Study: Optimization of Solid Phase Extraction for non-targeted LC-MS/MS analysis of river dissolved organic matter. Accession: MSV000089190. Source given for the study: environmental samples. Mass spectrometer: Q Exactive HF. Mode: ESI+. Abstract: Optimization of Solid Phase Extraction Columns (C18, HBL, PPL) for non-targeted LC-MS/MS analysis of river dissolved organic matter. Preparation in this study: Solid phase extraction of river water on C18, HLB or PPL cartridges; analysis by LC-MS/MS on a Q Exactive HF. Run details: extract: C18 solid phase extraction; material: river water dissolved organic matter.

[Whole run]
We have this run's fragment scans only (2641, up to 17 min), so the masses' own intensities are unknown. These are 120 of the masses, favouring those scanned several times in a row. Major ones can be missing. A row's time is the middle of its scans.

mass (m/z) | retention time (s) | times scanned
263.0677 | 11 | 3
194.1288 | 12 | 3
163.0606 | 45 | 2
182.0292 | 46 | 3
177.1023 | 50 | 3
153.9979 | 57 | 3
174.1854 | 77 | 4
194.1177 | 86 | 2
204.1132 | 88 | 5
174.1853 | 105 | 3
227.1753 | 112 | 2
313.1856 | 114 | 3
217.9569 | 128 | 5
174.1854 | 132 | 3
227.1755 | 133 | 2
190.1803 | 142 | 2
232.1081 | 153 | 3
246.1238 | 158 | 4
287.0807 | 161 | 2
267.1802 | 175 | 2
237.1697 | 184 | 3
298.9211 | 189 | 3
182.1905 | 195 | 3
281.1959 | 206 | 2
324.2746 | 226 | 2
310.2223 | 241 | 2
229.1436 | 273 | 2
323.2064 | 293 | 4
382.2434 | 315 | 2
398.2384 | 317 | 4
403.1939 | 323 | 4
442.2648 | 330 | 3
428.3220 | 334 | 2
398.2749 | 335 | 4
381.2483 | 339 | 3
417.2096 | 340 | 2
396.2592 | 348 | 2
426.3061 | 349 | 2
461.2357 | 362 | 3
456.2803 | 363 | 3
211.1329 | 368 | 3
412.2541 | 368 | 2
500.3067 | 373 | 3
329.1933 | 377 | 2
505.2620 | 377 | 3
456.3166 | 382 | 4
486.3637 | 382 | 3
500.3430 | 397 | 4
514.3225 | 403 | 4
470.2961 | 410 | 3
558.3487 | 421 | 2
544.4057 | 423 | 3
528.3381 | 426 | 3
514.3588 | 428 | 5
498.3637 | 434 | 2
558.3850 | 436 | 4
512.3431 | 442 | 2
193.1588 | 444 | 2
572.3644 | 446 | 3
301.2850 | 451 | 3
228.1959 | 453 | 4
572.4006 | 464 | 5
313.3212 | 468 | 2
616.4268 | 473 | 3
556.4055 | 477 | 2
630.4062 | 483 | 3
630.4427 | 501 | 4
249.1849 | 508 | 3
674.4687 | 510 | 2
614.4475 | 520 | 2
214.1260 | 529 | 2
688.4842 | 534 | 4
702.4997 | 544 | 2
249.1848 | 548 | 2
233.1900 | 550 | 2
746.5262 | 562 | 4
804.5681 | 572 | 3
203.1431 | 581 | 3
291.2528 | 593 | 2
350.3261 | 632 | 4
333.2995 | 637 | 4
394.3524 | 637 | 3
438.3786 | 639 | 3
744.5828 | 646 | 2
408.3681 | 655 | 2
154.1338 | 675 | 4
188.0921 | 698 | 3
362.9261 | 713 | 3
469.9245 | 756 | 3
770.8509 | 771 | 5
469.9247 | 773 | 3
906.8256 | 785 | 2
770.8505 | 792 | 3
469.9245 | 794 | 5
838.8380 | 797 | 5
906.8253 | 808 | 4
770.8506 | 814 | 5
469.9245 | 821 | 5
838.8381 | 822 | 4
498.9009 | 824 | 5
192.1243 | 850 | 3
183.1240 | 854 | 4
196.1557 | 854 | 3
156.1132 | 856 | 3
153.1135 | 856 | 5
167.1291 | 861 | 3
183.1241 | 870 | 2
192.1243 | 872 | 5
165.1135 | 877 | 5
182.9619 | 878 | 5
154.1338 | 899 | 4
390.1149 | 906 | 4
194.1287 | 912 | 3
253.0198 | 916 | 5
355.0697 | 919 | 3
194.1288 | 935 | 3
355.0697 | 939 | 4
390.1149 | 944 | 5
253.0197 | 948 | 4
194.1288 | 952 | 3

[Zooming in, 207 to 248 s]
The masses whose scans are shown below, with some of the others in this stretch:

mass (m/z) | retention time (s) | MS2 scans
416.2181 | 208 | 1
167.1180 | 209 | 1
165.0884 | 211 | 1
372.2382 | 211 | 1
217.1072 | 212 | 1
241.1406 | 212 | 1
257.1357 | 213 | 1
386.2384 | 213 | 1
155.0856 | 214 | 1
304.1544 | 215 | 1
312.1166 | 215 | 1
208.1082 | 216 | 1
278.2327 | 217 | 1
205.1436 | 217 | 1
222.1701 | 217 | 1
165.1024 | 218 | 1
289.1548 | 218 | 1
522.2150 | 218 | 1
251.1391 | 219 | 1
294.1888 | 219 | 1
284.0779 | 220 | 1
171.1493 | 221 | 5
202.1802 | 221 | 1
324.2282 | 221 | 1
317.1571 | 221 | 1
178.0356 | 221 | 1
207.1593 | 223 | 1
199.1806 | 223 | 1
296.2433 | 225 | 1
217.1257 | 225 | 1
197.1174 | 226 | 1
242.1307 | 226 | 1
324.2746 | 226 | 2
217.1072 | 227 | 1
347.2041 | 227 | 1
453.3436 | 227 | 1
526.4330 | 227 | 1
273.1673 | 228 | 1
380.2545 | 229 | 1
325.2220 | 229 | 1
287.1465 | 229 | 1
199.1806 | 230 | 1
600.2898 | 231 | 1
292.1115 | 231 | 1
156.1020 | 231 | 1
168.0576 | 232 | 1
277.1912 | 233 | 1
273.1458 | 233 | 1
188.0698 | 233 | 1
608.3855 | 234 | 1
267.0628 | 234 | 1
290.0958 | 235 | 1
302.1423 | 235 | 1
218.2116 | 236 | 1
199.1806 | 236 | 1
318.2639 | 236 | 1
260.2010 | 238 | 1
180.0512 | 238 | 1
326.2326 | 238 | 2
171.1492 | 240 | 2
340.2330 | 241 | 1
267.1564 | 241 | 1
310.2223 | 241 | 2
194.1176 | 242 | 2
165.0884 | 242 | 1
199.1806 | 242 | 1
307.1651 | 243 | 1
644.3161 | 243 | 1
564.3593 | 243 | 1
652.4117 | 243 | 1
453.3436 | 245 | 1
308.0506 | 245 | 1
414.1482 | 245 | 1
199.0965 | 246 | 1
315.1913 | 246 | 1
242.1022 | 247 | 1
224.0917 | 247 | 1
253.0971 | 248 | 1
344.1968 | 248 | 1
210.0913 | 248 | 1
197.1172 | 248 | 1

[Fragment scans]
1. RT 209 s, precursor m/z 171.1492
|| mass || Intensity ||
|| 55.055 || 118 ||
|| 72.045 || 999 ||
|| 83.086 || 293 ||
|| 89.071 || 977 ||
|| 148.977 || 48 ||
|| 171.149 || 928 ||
C9H19N2O+; most likely C9H18N2O as [M+H]+. No structure assigned.
Chance of each structure for C9H18N2O [M+H]+:
  3-Cyclohexyl-1,1-dimethylurea, CN(C)C(=O)NC1CCCCC1 (0.24)
  something else (0.76)
Assigned peaks:
  171.149: C9H19N2O+ (precursor)
  89.071: C3H9N2O+
  83.086: C6H11+
  72.045: C3H6NO+
  55.055: C4H7+

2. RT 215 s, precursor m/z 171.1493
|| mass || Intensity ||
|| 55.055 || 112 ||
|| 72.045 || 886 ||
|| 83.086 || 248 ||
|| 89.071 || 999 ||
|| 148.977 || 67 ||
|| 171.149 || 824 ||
C9H19N2O+; most likely C9H18N2O as [M+H]+. No structure assigned.
Chance of each structure for C9H18N2O [M+H]+:
  3-Cyclohexyl-1,1-dimethylurea, CN(C)C(=O)NC1CCCCC1 (0.24)
  something else (0.76)
Assigned peaks:
  171.149: C9H19N2O+ (precursor)
  89.071: C3H9N2O+
  83.086: C6H11+
  72.045: C3H6NO+
  55.055: C4H7+

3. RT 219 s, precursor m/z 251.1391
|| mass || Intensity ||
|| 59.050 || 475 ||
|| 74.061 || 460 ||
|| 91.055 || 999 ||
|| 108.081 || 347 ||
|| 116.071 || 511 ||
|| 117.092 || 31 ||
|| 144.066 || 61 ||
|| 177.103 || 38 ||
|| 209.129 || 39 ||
Putatively Lacosamide (C13H18N2O3, [M+H]+): C(C)(=O)NC(COC)C(=O)NCc1ccccc1.
Assigned peaks:
  209.129: C11H17N2O2+
  177.103: C10H13N2O+
  144.066: C6H10NO3+ (*C(=O)C(COC)NC(C)=O)
  116.071: C5H10NO2+ (*C(COC)NC(C)=O)
  108.081: C7H10N+ (*NCc1ccccc1)
  91.055: C7H7+ benzyl/tropylium
  74.061: C3H8NO+

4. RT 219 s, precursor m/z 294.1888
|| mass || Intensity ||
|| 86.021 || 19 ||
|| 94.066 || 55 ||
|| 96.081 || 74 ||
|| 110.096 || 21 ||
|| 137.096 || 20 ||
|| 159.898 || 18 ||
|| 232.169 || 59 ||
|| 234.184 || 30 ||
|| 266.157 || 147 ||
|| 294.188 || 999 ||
Best formula C17H27NOS as [M+H]+; not identified further.
Assigned peaks:
  294.188: C17H28NOS+ (precursor)
  266.157: C15H24NOS+
  232.169: C15H22NO+
  137.096: C9H13O+
  110.096: C7H12N+
  96.081: C6H10N+
  94.066: C6H8N+

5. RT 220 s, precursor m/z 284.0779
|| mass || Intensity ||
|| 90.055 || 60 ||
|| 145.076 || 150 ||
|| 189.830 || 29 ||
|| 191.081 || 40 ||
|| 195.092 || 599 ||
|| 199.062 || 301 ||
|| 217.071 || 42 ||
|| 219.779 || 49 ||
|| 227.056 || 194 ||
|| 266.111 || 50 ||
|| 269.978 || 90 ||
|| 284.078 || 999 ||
Tentative composition C13H10N5O3+.

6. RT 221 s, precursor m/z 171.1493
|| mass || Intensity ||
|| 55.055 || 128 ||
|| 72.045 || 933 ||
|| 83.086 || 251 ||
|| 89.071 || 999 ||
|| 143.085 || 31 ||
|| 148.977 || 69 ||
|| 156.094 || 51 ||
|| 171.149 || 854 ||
C9H19N2O+; most likely C9H18N2O as [M+H]+. No structure assigned.
Chance of each structure for C9H18N2O [M+H]+:
  3-Cyclohexyl-1,1-dimethylurea, CN(C)C(=O)NC1CCCCC1 (0.24)
  something else (0.76)
Assigned peaks:
  171.149: C9H19N2O+ (precursor)
  89.071: C3H9N2O+
  83.086: C6H11+
  72.045: C3H6NO+
  55.055: C4H7+

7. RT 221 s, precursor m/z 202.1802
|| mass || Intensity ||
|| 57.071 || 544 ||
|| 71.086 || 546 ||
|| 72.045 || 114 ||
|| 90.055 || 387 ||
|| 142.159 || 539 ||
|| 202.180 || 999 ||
C11H24NO2+; most likely C11H23NO2 as [M+H]+. No structure assigned.
Assigned peaks:
  202.180: C11H24NO2+ (precursor)
  142.159: C9H20N+
  90.055: C3H8NO2+
  72.045: C3H6NO+
  71.086: C5H11+
  57.071: C4H9+

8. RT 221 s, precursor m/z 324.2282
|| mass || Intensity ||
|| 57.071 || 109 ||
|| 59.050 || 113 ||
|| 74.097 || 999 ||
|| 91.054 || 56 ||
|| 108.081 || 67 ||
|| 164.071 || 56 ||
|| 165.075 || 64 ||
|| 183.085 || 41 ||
Tentative composition C17H30N3O3+.
Assigned peaks:
  164.071: C9H10NO2+
  108.081: C7H10N+
  91.054: C7H7+
  74.097: C4H12N+
  59.050: C3H7O+
  57.071: C4H9+

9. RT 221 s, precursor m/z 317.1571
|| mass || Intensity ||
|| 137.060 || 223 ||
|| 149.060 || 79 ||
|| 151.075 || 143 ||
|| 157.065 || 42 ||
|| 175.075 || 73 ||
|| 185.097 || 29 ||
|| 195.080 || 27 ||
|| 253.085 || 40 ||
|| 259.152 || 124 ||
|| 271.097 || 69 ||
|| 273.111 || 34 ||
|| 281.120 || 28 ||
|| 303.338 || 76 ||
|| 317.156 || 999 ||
C13H26NaO7+; most likely C13H26O7 as [M+Na]+. No structure assigned. Another ion of the same compound would help confirm this.
Assigned peaks:
  317.156: C13H26NaO7+ (precursor)
  259.152: C11H24NaO5+
  175.075: C11H11O2+
  157.065: C11H9O+
  151.075: C9H11O2+
  149.060: C9H9O2+
  137.060: C8H9O2+

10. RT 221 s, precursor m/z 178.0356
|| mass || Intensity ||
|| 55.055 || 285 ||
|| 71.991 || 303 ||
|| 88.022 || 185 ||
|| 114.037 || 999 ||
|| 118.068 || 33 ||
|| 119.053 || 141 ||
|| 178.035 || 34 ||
C6H11NOS2, seen as [M+H]+. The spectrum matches sulforaphane, S=C=NCCCC[S+](C)[O-] (MSI level 2).
Assigned peaks:
  178.035: C6H12NOS2+ (precursor)
  119.053: C5H11OS+ (*CCCC[S+](C)[O-])
  118.068: C5H12NS+
  114.037: C5H8NS+ (*CCCCN=C=S)
  71.991: C2H2NS+
  55.055: C4H7+

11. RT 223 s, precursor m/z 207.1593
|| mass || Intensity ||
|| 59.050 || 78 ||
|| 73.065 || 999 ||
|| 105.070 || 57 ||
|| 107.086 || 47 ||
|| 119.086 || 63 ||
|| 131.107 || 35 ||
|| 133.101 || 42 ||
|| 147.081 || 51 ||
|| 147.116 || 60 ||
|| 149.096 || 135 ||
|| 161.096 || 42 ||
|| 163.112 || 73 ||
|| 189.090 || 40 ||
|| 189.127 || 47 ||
C10H23O4+; most likely C10H22O4 as [M+H]+. No structure assigned.
Chance of each structure for C10H22O4 [M+H]+:
  COCC(C)OCC(C)OCC(C)O (0.44)
  2-[2-(2-methoxypropoxy)propoxy]propan-1-ol, COC(C)COC(C)COC(C)CO (0.04)
  something else (0.52)
Assigned peaks:
  119.086: C9H11+
  107.086: C8H11+
  105.070: C8H9+
  73.065: C4H9O+
  59.050: C3H7O+

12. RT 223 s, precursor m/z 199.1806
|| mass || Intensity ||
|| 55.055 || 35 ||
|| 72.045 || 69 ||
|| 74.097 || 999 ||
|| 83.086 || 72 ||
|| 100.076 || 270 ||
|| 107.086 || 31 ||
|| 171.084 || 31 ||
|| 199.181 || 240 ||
C11H23N2O+; most likely C11H22N2O as [M+H]+. No structure assigned.
Chance of each structure for C11H22N2O [M+H]+:
  3-cyclohexyl-1,1-diethylurea, CCN(CC)C(=O)NC1CCCCC1 (0.20)
  something else (0.80)
Assigned peaks:
  199.181: C11H23N2O+ (precursor)
  100.076: C5H10NO+
  83.086: C6H11+
  74.097: C4H12N+
  72.045: C3H6NO+

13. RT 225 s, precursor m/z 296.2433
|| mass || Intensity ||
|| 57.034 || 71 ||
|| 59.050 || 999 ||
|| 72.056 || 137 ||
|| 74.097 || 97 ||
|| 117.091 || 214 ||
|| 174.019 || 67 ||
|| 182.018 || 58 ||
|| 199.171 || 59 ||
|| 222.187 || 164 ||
Tentative composition C14H34NO5+. This spectrum alone may not be enough to confirm it.
Chance of each structure for C14H30O5 [M+NH4]+:
  1-[2-[2-[2-(2-ethoxyethoxy)ethoxy]ethoxy]ethoxy]butane, CCCCOCCOCCOCCOCCOCC (0.31)
  something else (0.69)
Assigned peaks:
  117.091: C6H13O2+
  59.050: C3H7O+
  57.034: C3H5O+

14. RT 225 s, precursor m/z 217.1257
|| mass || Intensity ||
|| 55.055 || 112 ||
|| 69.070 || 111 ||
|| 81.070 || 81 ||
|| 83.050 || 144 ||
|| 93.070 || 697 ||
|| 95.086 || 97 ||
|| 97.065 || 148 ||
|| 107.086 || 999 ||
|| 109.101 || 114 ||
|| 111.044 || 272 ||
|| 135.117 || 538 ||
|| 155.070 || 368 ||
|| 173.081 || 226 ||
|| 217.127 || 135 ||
C11H21O2S+; most likely C11H20O2S as [M+H]+. No structure assigned.
Assigned peaks:
  217.127: C11H21O2S+ (precursor)
  135.117: C10H15+
  111.044: C6H7O2+
  109.101: C8H13+
  107.086: C8H11+
  97.065: C6H9O+
  95.086: C7H11+
  93.070: C7H9+
  83.050: C5H7O+
  81.070: C6H9+
  69.070: C5H9+
  55.055: C4H7+

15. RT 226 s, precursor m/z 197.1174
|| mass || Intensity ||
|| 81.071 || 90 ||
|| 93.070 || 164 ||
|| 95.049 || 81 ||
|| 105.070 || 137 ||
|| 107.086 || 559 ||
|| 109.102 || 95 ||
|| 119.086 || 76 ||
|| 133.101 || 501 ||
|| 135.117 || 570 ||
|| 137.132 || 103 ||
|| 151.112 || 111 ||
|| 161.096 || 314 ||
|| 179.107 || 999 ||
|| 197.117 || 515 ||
Neutral formula C11H16O3 ([M+H]+); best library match Loliolide, SMILES O1C(=O)C=C2C(C)(C)CC(O)CC12C.
Assigned peaks:
  197.117: C11H17O3+ (precursor)
  179.107: C11H15O2+
  161.096: C11H13O+
  151.112: C10H15O+
  135.117: C10H15+
  133.101: C10H13+
  119.086: C9H11+
  109.102: C8H13+
  107.086: C8H11+
  105.070: C8H9+
  95.049: C6H7O+
  93.070: C7H9+
  81.071: C6H9+

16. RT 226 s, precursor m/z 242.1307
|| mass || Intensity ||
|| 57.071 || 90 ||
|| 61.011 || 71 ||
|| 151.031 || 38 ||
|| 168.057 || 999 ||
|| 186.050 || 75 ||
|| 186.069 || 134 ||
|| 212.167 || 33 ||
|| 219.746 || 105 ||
threo-Dihydrobupropion, CC(NC(C)(C)C)C(O)c1cccc(Cl)c1; C13H20ClNO, [M+H]+. No standard was run. Likely class: Benzene and substituted derivatives.
Chance of each structure for C13H20ClNO [M+H]+:
  threo-Dihydrobupropion, CC(NC(C)(C)C)C(O)c1cccc(Cl)c1 (0.94)
  something else (0.06)
Assigned peaks:
  186.069: C9H13ClNO+ (*NC(C)C(O)c1cccc(Cl)c1)
  168.057: C9H11ClN+
  57.071: C4H9+ (*C(C)(C)C)

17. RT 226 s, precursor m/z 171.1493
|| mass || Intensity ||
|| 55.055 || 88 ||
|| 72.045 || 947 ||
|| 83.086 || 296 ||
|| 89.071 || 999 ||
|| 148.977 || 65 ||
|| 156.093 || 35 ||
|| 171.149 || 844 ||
C9H19N2O+; most likely C9H18N2O as [M+H]+. No structure assigned.
Chance of each structure for C9H18N2O [M+H]+:
  3-Cyclohexyl-1,1-dimethylurea, CN(C)C(=O)NC1CCCCC1 (0.24)
  something else (0.76)
Assigned peaks:
  171.149: C9H19N2O+ (precursor)
  89.071: C3H9N2O+
  83.086: C6H11+
  72.045: C3H6NO+
  55.055: C4H7+

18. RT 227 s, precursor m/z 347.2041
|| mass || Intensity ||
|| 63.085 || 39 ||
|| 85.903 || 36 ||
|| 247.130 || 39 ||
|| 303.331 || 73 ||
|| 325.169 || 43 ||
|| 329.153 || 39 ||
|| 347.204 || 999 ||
The ion is C15H32NaO7+. Another ion of the same compound would help confirm this.

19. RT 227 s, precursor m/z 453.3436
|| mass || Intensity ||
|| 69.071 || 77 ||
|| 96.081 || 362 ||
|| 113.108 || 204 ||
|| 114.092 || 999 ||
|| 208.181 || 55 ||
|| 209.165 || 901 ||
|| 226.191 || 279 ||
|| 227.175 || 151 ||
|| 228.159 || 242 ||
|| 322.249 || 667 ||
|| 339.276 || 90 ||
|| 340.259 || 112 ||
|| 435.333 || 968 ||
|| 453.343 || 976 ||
The ion is C24H45N4O4+. Likely class: Lactams.
Assigned peaks:
  453.343: C24H45N4O4+ (precursor)
  435.333: C24H43N4O3+
  340.259: C18H34N3O3+
  339.276: C18H35N4O2+
  322.249: C18H32N3O2+
  228.159: C12H22NO3+
  227.175: C12H23N2O2+
  226.191: C12H24N3O+
  209.165: C12H21N2O+
  208.181: C12H22N3+
  114.092: C6H12NO+
  113.108: C6H13N2+
  96.081: C6H10N+
  69.071: C5H9+

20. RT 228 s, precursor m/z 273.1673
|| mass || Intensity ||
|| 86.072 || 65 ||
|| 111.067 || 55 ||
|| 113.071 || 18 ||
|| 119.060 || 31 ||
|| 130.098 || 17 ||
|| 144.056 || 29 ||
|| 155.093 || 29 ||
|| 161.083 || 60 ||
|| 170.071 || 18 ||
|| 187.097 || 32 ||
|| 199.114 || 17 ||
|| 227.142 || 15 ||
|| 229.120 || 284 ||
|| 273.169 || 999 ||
Small ions: 155.093 C6H11N4O+, 130.098 C5H12N3O+, 119.060 C7H7N2+, 113.071 C5H9N2O+, 111.067 C4H7N4+, 86.072 C3H8N3+. No formula scored well. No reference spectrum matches.

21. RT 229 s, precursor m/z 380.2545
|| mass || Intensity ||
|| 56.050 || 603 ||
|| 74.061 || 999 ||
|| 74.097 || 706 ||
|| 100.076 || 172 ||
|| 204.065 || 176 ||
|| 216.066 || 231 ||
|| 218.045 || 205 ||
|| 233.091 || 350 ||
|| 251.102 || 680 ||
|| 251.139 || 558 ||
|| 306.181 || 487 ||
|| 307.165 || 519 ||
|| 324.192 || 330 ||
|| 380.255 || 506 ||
Celiprolol, CCN(CC)C(=O)Nc1ccc(OCC(O)CNC(C)(C)C)c(C(C)=O)c1; C20H33N3O4, [M+H]+. No standard was run. Likely class: Organooxygen compounds.
Chance of each structure for C20H33N3O4 [M+H]+:
  Celiprolol, CCN(CC)C(=O)Nc1ccc(OCC(O)CNC(C)(C)C)c(C(C)=O)c1 (0.95)
  something else (0.05)
Assigned peaks:
  380.255: C20H34N3O4+ (precursor)
  324.192: C16H26N3O4+ (*NCC(O)COc1ccc(NC(=O)N(CC)CC)cc1C(C)=O)
  307.165: C16H23N2O4+
  306.181: C16H24N3O3+
  251.139: C13H19N2O3+ (*Oc1ccc(NC(=O)N(CC)CC)cc1C(C)=O)
  251.102: C12H15N2O4+
  204.065: C11H10NO3+
  100.076: C5H10NO+ (*C(=O)N(CC)CC)
  74.097: C4H12N+
  74.061: C3H8NO+
  56.050: C3H6N+

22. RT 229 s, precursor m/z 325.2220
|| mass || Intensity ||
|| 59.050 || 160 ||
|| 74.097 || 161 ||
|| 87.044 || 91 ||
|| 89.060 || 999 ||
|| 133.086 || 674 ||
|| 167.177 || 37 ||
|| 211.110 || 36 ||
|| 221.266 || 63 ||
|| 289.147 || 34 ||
C15H33O7+; most likely C15H32O7 as [M+H]+. No structure assigned. Likely class: Organooxygen compounds.
Chance of each structure for C15H32O7 [M+H]+:
  OCCCOCCCOCCCOCCOCCOCCO (in silico) (0.13)
  CC(O)COC(C)COC(C)COCCOCCOCCO (in silico) (0.07)
  something else (0.80)
Assigned peaks:
  133.086: C6H13O3+
  89.060: C4H9O2+
  87.044: C4H7O2+
  59.050: C3H7O+

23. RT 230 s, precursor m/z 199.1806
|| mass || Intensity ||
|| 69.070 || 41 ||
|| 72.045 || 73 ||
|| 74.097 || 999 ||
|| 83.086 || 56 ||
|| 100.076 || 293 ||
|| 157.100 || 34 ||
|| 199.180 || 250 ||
C11H23N2O+; most likely C11H22N2O as [M+H]+. No structure assigned.
Chance of each structure for C11H22N2O [M+H]+:
  3-cyclohexyl-1,1-diethylurea, CCN(CC)C(=O)NC1CCCCC1 (0.20)
  something else (0.80)
Assigned peaks:
  199.180: C11H23N2O+ (precursor)
  100.076: C5H10NO+
  83.086: C6H11+
  74.097: C4H12N+
  72.045: C3H6NO+
  69.070: C5H9+

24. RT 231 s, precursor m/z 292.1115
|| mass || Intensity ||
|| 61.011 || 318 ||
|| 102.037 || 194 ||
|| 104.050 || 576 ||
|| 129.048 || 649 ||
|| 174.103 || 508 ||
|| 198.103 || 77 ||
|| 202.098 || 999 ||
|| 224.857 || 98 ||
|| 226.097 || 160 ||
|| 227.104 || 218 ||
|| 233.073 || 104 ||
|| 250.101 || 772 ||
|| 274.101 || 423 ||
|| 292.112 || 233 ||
C14H18N3O2S+; most likely C14H17N3O2S as [M+H]+. No structure assigned.
Chance of each structure for C14H17N3O2S [M+H]+:
  CSCC(=O)Nc1c(C)n(C)n(-c2ccccc2)c1=O (0.15)
  CSCc1c(NC(C)=O)c(=O)n(-c2ccccc2)n1C (in silico) (0.06)
  something else (0.79)
Assigned peaks:
  292.112: C14H18N3O2S+ (precursor)
  274.101: C14H16N3OS+
  250.101: C12H16N3OS+
  226.097: C13H12N3O+
  202.098: C11H12N3O+
  198.103: C12H12N3+
  174.103: C10H12N3+
  129.048: C5H9N2S+
  104.050: C7H6N+
  102.037: C4H8NS+
  61.011: C2H5S+

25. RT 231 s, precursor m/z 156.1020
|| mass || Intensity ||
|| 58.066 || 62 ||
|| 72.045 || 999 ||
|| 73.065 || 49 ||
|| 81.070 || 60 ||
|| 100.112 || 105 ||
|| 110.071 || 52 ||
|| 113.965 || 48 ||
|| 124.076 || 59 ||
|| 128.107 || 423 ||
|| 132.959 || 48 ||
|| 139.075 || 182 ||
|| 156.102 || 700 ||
The ion is C8H14NO2+.
Assigned peaks:
  156.102: C8H14NO2+ (precursor)
  139.075: C8H11O2+
  128.107: C7H14NO+
  124.076: C7H10NO+
  100.112: C6H14N+
  81.070: C6H9+
  73.065: C4H9O+
  72.045: C3H6NO+
  58.066: C3H8N+

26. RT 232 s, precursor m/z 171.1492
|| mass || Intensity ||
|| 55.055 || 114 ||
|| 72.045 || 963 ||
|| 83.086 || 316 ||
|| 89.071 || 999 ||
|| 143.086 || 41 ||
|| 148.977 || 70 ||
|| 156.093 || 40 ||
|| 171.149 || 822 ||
C9H19N2O+; most likely C9H18N2O as [M+H]+. No structure assigned.
Chance of each structure for C9H18N2O [M+H]+:
  3-Cyclohexyl-1,1-dimethylurea, CN(C)C(=O)NC1CCCCC1 (0.24)
  something else (0.76)
Assigned peaks:
  171.149: C9H19N2O+ (precursor)
  89.071: C3H9N2O+
  83.086: C6H11+
  72.045: C3H6NO+
  55.055: C4H7+

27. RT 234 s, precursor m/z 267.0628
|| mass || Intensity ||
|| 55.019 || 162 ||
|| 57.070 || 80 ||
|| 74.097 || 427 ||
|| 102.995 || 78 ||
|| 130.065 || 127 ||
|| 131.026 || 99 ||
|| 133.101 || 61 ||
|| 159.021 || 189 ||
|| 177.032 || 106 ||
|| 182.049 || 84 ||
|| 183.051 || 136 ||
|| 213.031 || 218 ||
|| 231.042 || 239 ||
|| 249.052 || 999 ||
[M+H]+ of C9H15O7P; best candidate, uncertain: 3-[bis(2-carboxyethyl)phosphoryl]propanoic acid, O=C(O)CCP(=O)(CCC(=O)O)CCC(=O)O.
Chance of each structure for C9H15O7P [M+H]+:
  3-[bis(2-carboxyethyl)phosphoryl]propanoic acid, O=C(O)CCP(=O)(CCC(=O)O)CCC(=O)O (0.52)
  something else (0.48)
Assigned peaks:
  249.052: C9H14O6P+
  231.042: C9H12O5P+
  213.031: C9H10O4P+
  177.032: C6H10O4P+
  159.021: C6H8O3P+
  57.070: C4H9+
  55.019: C3H3O+

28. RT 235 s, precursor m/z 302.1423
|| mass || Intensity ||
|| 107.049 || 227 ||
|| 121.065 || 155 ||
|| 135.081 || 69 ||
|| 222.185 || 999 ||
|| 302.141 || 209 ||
[M+H]+ of C14H23NO4S; best candidate, uncertain: Tapentadol O-sulfate, CCC(c1cccc(OS(=O)(=O)O)c1)C(C)CN(C)C. Likely class: Organic sulfuric acids and derivatives.
Chance of each structure for C14H23NO4S [M+H]+:
  Tapentadol O-sulfate, CCC(c1cccc(OS(=O)(=O)O)c1)C(C)CN(C)C (0.59)
  something else (0.41)
Assigned peaks:
  302.141: C14H24NO4S+ (precursor)
  222.185: C14H24NO+
  135.081: C9H11O+
  121.065: C8H9O+
  107.049: C7H7O+

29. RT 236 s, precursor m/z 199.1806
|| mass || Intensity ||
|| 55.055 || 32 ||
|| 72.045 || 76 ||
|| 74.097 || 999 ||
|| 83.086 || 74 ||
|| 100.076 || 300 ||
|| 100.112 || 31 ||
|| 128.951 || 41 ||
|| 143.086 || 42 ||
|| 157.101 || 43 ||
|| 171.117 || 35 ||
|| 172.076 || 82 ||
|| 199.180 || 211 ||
C11H23N2O+; most likely C11H22N2O as [M+H]+. No structure assigned.
Chance of each structure for C11H22N2O [M+H]+:
  3-cyclohexyl-1,1-diethylurea, CCN(CC)C(=O)NC1CCCCC1 (0.20)
  something else (0.80)
Assigned peaks:
  199.180: C11H23N2O+ (precursor)
  100.076: C5H10NO+
  83.086: C6H11+
  74.097: C4H12N+
  72.045: C3H6NO+

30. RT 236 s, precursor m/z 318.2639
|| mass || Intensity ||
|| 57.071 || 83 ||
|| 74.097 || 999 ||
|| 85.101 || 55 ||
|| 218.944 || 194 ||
C17H36NO4+; most likely C17H35NO4 as [M+H]+. No structure assigned.
Assigned peaks:
  85.101: C6H13+
  74.097: C4H12N+
  57.071: C4H9+

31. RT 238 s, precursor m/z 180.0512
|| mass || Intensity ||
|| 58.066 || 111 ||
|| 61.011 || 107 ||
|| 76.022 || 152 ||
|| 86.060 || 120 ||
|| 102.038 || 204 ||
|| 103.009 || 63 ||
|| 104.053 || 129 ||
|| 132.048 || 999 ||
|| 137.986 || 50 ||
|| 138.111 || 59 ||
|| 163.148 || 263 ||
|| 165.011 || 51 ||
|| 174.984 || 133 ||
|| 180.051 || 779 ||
Tentative composition C6H14NOS2+.
Chance of each structure for C6H13NOS2 [M+H]+:
  N-ethyl-N-[methylsulfanyl(sulfinyl)methyl]ethanamine, CCN(CC)C(SC)=S=O (0.19)
  something else (0.81)
Assigned peaks:
  180.051: C6H14NOS2+ (precursor)
  132.048: C5H10NOS+
  104.053: C4H10NS+
  102.038: C4H8NS+
  86.060: C4H8NO+
  76.022: C2H6NS+
  61.011: C2H5S+
  58.066: C3H8N+

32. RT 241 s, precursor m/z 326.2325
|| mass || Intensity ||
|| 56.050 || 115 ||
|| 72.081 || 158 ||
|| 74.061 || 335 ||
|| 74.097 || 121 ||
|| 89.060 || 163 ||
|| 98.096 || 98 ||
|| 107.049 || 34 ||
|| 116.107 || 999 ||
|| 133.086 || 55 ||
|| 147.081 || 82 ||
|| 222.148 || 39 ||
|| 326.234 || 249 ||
Level 2: Bisoprolol | C18H31NO4 | [M+H]+ | CC(C)NCC(O)COc1ccc(COCCOC(C)C)cc1.
Assigned peaks:
  326.234: C18H32NO4+ (precursor)
  222.148: C13H20NO2+ (*Cc1ccc(OCC(O)CNC(C)C)cc1)
  147.081: C10H11O+
  116.107: C6H14NO+ (*CC(O)CNC(C)C)
  107.049: C7H7O+ hydroxybenzyl
  98.096: C6H12N+
  74.061: C3H8NO+
  72.081: C4H10N+ (*CNC(C)C)
  56.050: C3H6N+

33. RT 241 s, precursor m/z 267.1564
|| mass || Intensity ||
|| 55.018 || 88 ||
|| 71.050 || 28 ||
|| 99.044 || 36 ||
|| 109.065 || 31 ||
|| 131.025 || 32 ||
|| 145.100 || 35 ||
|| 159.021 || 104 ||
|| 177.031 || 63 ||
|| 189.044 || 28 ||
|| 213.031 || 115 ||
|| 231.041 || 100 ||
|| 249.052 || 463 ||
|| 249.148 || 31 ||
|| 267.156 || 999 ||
Small ions: 99.044 C5H7O2+, 71.050 C4H7O+. No formula scored well. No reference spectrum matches.

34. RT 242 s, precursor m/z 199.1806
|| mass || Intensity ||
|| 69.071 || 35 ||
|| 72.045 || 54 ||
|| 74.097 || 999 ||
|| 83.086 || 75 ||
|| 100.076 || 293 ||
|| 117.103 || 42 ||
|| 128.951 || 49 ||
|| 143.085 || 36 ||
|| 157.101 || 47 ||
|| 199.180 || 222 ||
C11H23N2O+; most likely C11H22N2O as [M+H]+. No structure assigned.
Chance of each structure for C11H22N2O [M+H]+:
  3-cyclohexyl-1,1-diethylurea, CCN(CC)C(=O)NC1CCCCC1 (0.20)
  something else (0.80)
Assigned peaks:
  199.180: C11H23N2O+ (precursor)
  117.103: C5H13N2O+
  100.076: C5H10NO+
  83.086: C6H11+
  74.097: C4H12N+
  72.045: C3H6NO+

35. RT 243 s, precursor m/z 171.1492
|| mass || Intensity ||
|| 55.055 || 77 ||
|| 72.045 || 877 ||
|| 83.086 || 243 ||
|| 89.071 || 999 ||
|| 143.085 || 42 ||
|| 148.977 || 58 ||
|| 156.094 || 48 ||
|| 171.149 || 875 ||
C9H19N2O+; most likely C9H18N2O as [M+H]+. No structure assigned.
Chance of each structure for C9H18N2O [M+H]+:
  3-Cyclohexyl-1,1-dimethylurea, CN(C)C(=O)NC1CCCCC1 (0.24)
  something else (0.76)
Assigned peaks:
  171.149: C9H19N2O+ (precursor)
  89.071: C3H9N2O+
  83.086: C6H11+
  72.045: C3H6NO+
  55.055: C4H7+

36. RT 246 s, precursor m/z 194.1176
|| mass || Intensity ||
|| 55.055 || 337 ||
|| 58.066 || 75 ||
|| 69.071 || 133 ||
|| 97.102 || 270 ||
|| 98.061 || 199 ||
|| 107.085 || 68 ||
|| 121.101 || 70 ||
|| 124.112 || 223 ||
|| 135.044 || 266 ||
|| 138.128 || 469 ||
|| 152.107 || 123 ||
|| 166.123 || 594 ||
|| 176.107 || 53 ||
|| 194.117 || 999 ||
The ion is C11H16NO2+.
Assigned peaks:
  194.117: C11H16NO2+ (precursor)
  176.107: C11H14NO+
  166.123: C10H16NO+
  152.107: C9H14NO+
  138.128: C9H16N+
  135.044: C8H7O2+
  124.112: C8H14N+
  121.101: C9H13+
  107.085: C8H11+
  98.061: C5H8NO+
  97.102: C7H13+
  69.071: C5H9+
  58.066: C3H8N+
  55.055: C4H7+

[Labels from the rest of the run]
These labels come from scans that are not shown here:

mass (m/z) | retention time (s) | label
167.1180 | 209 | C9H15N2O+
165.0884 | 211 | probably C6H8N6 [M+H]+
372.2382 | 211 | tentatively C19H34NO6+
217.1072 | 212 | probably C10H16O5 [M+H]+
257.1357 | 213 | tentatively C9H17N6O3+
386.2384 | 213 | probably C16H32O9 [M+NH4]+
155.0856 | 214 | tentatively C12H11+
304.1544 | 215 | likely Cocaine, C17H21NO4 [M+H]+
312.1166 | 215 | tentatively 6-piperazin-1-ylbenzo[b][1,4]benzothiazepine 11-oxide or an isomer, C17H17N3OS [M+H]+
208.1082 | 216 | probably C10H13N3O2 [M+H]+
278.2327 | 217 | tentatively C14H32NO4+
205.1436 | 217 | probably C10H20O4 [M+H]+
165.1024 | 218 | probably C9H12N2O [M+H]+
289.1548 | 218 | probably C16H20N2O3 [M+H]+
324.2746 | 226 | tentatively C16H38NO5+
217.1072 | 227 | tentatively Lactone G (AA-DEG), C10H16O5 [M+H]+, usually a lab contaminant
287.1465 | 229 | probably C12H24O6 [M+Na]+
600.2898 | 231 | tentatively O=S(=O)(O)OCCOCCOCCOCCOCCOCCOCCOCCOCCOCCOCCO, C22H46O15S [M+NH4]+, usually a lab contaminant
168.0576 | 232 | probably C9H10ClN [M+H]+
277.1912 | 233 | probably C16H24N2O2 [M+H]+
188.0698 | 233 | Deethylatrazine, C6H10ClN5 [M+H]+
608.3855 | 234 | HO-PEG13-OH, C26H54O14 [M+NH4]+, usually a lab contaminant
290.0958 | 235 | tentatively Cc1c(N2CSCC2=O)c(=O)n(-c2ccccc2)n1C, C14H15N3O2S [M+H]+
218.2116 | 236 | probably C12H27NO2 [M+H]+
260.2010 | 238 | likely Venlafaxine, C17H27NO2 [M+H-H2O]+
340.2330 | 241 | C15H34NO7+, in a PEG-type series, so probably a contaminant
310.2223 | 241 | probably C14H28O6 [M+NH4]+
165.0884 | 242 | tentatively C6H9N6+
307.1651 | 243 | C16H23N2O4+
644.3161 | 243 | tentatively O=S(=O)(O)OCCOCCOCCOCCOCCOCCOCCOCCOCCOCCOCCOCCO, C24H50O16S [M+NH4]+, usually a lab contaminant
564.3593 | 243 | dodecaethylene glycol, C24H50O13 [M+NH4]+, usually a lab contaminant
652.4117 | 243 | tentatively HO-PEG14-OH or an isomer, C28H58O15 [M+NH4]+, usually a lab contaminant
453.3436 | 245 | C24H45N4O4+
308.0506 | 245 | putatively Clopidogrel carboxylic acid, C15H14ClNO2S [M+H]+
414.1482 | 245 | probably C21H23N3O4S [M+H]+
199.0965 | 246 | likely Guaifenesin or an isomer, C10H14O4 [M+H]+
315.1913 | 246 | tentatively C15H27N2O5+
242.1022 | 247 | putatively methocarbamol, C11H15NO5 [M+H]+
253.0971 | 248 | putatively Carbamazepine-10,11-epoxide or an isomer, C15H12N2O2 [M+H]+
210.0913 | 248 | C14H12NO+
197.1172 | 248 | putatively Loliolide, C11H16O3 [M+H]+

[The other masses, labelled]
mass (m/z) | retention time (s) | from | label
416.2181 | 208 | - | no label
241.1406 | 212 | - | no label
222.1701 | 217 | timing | probably [M+NH4]+ of the molecule that gives 205.1436 (C10H20O4)
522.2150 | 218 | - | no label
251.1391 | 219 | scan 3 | putatively Lacosamide, C13H18N2O3 [M+H]+
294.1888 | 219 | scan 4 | probably C17H27NOS [M+H]+
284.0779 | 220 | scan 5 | tentatively C13H10N5O3+
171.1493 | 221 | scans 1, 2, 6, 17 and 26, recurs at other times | probably C9H18N2O [M+H]+ (perhaps background, or a peak's tail)
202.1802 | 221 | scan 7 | probably C11H23NO2 [M+H]+
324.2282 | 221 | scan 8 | tentatively C17H30N3O3+
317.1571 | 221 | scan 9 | probably C13H26O7 [M+Na]+
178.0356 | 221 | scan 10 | putatively sulforaphane, C6H11NOS2 [M+H]+
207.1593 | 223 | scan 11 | probably C10H22O4 [M+H]+
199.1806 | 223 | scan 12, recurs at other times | probably C11H22N2O [M+H]+ (perhaps background, or a peak's tail)
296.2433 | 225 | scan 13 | tentatively C14H34NO5+
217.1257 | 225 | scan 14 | probably C11H20O2S [M+H]+
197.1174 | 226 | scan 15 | putatively Loliolide, C11H16O3 [M+H]+
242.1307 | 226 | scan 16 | threo-Dihydrobupropion, C13H20ClNO [M+H]+
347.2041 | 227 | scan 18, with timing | probably [M+Na]+ of the molecule that gives 325.2220 (C15H32O7)
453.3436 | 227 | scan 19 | C24H45N4O4+
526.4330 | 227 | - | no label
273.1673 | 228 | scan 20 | no label
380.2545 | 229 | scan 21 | Celiprolol, C20H33N3O4 [M+H]+
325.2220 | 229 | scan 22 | probably C15H32O7 [M+H]+
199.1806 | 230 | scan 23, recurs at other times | probably C11H22N2O [M+H]+ (perhaps background, or a peak's tail)
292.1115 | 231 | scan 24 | probably C14H17N3O2S [M+H]+
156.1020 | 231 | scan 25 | C8H14NO2+
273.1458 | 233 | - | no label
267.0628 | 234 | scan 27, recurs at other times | tentatively 3-[bis(2-carboxyethyl)phosphoryl]propanoic acid, C9H15O7P [M+H]+ (perhaps background, or a peak's tail)
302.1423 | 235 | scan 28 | tentatively Tapentadol O-sulfate, C14H23NO4S [M+H]+
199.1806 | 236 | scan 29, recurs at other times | probably C11H22N2O [M+H]+ (perhaps background, or a peak's tail)
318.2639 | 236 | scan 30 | probably C17H35NO4 [M+H]+
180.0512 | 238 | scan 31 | tentatively C6H14NOS2+
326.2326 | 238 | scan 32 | putatively Bisoprolol, C18H31NO4 [M+H]+
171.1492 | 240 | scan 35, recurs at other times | probably C9H18N2O [M+H]+ (perhaps background, or a peak's tail)
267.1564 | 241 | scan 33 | no label
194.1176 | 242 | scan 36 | C11H16NO2+
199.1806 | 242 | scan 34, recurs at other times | probably C11H22N2O [M+H]+ (perhaps background, or a peak's tail)
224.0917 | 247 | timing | probably [M+H-H2O]+ of the molecule that gives 242.1022 (putatively methocarbamol)
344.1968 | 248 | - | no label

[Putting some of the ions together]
- At 217 s, 2 masses probably come from one molecule, C10H20O4: 205.1436 [M+H]+ and 222.1701 [M+NH4]+.
- At 229 s, 2 masses probably come from one molecule, C15H32O7: 325.2220 [M+H]+ and 347.2041 [M+Na]+.
- At 247 s, 2 masses probably come from one molecule, putatively methocarbamol (C11H15NO5): 242.1022 [M+H]+ and 224.0917 [M+H-H2O]+.